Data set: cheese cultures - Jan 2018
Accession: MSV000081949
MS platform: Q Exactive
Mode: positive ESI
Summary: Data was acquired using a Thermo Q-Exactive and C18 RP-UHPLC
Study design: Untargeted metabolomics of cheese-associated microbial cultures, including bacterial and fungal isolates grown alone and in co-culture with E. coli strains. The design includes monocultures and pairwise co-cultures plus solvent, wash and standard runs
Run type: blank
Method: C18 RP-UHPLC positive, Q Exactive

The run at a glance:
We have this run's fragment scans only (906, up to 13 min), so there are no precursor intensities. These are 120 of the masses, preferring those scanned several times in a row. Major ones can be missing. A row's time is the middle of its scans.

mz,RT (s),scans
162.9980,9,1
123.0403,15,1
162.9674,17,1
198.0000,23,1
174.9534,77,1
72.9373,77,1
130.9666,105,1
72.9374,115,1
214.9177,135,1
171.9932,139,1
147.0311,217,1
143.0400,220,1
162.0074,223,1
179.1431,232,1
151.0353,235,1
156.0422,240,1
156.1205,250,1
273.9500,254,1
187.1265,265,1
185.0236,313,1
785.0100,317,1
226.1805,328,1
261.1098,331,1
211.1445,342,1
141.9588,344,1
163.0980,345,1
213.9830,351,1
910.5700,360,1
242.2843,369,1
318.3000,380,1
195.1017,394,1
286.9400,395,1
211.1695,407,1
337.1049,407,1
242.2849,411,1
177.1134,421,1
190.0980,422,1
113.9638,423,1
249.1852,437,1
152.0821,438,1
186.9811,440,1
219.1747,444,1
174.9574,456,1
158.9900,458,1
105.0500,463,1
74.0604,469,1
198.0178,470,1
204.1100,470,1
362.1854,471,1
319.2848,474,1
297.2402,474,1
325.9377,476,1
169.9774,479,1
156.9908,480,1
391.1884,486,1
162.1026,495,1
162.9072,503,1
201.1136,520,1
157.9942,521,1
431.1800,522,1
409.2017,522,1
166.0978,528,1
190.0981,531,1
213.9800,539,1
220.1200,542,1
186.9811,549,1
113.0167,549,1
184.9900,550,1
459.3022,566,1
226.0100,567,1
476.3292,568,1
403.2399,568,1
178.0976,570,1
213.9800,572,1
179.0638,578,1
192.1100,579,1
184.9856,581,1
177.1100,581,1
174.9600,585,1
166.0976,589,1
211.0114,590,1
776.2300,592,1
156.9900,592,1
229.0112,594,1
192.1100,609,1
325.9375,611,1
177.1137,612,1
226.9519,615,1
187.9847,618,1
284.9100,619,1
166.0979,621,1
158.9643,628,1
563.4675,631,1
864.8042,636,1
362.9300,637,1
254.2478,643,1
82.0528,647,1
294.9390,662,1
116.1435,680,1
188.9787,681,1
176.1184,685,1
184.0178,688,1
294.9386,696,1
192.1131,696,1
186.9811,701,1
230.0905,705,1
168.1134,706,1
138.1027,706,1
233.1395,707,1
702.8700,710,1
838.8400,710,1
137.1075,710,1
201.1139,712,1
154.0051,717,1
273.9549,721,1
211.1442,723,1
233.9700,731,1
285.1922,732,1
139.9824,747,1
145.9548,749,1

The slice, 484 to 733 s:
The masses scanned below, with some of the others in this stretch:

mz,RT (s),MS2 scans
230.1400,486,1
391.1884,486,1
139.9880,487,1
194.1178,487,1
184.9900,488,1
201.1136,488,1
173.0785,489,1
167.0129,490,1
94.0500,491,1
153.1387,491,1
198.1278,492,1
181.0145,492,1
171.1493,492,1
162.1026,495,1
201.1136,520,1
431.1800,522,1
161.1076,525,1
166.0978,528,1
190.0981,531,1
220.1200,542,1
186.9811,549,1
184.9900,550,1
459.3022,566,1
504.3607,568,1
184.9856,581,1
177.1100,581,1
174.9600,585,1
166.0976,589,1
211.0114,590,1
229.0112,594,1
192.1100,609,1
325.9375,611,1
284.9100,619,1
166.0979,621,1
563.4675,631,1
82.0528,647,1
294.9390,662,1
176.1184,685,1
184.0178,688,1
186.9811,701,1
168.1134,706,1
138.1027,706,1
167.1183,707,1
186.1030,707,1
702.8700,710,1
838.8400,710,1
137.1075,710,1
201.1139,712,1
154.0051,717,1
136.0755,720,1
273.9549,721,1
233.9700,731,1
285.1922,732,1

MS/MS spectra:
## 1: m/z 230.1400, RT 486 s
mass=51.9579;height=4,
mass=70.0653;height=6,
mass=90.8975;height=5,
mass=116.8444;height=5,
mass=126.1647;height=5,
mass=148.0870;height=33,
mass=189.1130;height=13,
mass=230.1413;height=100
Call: Tentative composition C12H16N5+.
Assigned peaks: 70.0653 = C4H8N+; 148.0870 = C8H10N3+; 189.1130 = C10H13N4+; 230.1413 = C12H16N5+ (precursor)

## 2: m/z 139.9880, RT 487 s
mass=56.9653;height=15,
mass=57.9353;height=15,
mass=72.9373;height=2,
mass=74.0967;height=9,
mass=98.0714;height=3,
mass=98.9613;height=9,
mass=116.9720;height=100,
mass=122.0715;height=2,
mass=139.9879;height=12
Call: Likely inorganic or metal-containing ion.

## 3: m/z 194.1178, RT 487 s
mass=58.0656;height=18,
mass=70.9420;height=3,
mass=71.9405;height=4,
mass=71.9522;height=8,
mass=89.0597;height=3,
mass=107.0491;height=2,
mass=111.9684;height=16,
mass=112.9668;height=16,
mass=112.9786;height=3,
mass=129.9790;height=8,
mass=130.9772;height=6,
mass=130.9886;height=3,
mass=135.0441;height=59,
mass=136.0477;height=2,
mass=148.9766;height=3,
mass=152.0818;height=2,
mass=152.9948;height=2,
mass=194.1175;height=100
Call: Likely formula C11H16NO2 ([M]+, ion C11H16NO2+).
Candidates for C11H16NO2 [M]+, with the chance of each: (4-carboxyphenyl)methyl-trimethylazanium, C[N+](C)(C)Cc1ccc(C(=O)O)cc1 0.44; something else 0.56
Assigned peaks: 58.0656 = C3H8N+; 135.0441 = C8H7O2+; 194.1175 = C11H16NO2+ (precursor)

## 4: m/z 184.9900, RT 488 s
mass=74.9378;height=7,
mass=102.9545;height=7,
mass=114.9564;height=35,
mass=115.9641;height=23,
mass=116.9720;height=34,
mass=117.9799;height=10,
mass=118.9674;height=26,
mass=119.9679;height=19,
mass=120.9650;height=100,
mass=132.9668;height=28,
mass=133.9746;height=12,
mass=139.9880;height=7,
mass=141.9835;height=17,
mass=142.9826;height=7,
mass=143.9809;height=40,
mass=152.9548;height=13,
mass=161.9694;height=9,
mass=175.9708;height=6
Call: Likely inorganic or metal-containing ion.

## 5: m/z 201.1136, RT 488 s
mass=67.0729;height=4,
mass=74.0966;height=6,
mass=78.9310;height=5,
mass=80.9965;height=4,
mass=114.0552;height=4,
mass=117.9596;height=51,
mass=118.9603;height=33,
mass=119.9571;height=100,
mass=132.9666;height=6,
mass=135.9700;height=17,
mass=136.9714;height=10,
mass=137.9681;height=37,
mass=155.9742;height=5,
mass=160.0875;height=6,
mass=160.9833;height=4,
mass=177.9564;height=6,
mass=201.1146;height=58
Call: Likely inorganic or metal-containing ion.

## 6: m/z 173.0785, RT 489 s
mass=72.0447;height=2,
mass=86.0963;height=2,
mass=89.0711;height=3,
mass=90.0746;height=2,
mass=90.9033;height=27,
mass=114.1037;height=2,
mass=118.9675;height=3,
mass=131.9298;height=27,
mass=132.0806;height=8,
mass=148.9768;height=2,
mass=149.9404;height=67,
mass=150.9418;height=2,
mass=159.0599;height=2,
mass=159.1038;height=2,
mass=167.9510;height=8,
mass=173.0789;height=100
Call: Likely inorganic or metal-containing ion.

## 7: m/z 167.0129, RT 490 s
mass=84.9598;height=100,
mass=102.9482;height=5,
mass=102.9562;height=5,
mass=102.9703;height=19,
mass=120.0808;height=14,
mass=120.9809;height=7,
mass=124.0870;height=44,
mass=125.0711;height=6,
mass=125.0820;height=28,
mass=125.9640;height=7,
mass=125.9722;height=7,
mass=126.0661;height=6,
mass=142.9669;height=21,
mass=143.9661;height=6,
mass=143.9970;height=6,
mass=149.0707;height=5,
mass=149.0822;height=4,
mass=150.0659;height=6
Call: Likely inorganic or metal-containing ion. This scan alone may not settle the call.

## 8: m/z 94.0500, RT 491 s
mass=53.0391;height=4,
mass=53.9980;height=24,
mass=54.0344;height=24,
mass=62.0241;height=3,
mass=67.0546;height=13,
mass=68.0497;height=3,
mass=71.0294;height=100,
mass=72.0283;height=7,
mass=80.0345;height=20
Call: Not annotated.

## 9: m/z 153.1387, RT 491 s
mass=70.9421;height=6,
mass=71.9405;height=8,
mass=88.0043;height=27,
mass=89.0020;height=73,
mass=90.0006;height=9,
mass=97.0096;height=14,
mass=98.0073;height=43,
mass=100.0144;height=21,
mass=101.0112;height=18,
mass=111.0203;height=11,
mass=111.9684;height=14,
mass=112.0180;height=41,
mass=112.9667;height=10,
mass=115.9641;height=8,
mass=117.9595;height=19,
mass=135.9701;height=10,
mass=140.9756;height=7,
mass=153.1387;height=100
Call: Composition C9H17N2+; not identified further. Another ion of the same compound would help confirm this. Some main peaks are unassigned, so the spectrum may be mixed.

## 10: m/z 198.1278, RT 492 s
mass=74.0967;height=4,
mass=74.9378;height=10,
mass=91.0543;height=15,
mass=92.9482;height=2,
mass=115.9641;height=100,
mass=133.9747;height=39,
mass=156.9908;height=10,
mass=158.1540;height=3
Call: Composition C14H16N+; not identified further. Some main peaks are unassigned, so the spectrum may be mixed.

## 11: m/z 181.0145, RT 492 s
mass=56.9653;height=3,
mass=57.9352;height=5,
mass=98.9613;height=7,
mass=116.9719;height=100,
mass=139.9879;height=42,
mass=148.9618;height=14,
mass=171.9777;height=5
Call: Likely inorganic or metal-containing ion.

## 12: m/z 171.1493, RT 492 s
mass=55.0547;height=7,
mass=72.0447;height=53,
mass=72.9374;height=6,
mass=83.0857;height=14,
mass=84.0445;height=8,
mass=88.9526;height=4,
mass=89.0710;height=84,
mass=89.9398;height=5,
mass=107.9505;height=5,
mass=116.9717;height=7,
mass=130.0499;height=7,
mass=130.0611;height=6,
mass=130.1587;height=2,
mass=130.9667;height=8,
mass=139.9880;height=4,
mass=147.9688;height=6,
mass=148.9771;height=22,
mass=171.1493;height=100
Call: Tentatively 3-Cyclohexyl-1,1-dimethylurea, CN(C)C(=O)NC1CCCCC1 (C9H18N2O, [M+H]+).
Candidates for C9H18N2O [M+H]+, with the chance of each: 3-Cyclohexyl-1,1-dimethylurea, CN(C)C(=O)NC1CCCCC1 0.57; something else 0.43
Assigned peaks: 55.0547 = C4H7+; 72.0447 = C3H6NO+; 83.0857 = C6H11+; 84.0445 = C4H6NO+; 89.0710 = C3H9N2O+; 171.1493 = C9H19N2O+ (precursor)

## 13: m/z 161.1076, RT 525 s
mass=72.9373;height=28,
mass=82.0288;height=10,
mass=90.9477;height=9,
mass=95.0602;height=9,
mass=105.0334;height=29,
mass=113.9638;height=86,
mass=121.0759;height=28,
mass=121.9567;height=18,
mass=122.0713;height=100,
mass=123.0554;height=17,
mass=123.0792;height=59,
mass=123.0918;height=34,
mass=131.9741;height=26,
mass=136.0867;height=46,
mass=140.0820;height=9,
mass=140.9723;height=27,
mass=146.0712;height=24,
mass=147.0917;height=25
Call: By mass alone: 147.0917 C9H11N2+, 121.0759 C7H9N2+, 95.0602 C5H7N2+.

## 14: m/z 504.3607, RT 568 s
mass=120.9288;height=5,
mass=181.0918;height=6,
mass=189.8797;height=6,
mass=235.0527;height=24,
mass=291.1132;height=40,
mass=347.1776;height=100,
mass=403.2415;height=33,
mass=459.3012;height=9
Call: Tentative formulas, best first: C30H51NO3P+ 0.20.

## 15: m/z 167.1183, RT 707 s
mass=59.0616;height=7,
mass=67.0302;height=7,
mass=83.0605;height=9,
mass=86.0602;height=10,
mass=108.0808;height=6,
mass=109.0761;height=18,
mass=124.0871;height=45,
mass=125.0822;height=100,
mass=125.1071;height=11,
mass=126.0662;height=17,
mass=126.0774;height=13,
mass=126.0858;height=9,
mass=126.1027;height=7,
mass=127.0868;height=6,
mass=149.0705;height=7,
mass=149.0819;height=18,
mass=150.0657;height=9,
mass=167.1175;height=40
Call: Tentative composition C9H15N2O+. This spectrum alone may not be enough to confirm it.

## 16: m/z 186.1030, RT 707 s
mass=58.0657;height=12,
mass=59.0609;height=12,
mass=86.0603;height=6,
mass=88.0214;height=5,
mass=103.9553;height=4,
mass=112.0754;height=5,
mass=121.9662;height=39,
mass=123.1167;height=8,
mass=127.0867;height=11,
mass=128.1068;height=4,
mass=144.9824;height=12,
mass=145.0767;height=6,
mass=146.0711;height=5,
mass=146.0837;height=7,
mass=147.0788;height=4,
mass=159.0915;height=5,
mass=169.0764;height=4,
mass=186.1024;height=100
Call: Tentative composition C11H12N3+. Another ion of the same compound would help confirm this.

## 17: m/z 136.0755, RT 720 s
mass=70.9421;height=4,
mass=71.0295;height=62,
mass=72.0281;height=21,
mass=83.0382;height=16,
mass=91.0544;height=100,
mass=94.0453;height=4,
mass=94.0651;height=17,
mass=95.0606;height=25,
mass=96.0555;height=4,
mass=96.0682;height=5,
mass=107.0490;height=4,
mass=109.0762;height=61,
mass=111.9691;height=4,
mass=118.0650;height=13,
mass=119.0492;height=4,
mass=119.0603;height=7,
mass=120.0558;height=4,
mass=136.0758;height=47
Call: Composition C8H10NO+; not identified further.

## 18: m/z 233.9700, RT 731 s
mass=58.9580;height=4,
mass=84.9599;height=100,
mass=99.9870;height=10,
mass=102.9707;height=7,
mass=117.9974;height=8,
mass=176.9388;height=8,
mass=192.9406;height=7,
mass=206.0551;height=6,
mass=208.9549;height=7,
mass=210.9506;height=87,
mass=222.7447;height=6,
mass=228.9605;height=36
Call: Likely inorganic or metal-containing ion.

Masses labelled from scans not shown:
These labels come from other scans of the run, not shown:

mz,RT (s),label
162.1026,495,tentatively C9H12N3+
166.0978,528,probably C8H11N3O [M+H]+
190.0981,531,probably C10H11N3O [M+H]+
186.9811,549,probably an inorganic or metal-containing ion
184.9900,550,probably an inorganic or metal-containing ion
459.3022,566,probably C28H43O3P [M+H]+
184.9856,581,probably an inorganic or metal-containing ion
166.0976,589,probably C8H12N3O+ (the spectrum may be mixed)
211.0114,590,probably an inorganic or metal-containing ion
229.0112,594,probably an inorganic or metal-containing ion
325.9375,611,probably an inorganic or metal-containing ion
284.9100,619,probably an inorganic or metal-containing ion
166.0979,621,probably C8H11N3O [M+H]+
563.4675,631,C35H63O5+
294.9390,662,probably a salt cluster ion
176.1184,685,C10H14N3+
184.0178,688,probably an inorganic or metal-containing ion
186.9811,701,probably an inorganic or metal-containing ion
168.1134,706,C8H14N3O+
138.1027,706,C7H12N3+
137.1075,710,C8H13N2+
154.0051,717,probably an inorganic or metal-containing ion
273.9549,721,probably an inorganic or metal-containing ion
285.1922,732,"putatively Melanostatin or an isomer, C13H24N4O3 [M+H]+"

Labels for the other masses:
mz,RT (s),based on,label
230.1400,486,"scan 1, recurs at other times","tentatively C12H16N5+ (perhaps background, or a peak's tail)"
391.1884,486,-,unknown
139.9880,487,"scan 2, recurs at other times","probably an inorganic or metal-containing ion (perhaps background, or a peak's tail)"
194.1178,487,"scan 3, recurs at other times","probably C11H16NO2 [M]+ (perhaps background, or a peak's tail)"
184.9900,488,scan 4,probably an inorganic or metal-containing ion
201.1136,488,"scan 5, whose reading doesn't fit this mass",unknown
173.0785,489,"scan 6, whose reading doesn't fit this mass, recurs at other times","unknown (perhaps background, or a peak's tail)"
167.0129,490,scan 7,probably an inorganic or metal-containing ion
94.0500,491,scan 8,unknown
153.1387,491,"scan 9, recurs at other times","probably C9H17N2+ (the spectrum may be mixed) (perhaps background, or a peak's tail)"
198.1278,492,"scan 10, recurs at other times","probably C14H16N+ (the spectrum may be mixed) (perhaps background, or a peak's tail)"
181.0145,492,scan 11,probably an inorganic or metal-containing ion
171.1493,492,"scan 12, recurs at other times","tentatively 3-Cyclohexyl-1,1-dimethylurea, C9H18N2O [M+H]+ (perhaps background, or a peak's tail)"
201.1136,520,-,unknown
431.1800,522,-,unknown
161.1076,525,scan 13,unknown
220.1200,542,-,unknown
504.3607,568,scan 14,unknown
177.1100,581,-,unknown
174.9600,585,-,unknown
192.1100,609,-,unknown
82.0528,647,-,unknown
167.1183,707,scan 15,tentatively C9H15N2O+
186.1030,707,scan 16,tentatively C11H12N3+
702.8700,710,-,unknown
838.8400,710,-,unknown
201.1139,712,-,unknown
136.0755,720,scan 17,probably C8H10NO+
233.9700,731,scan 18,probably an inorganic or metal-containing ion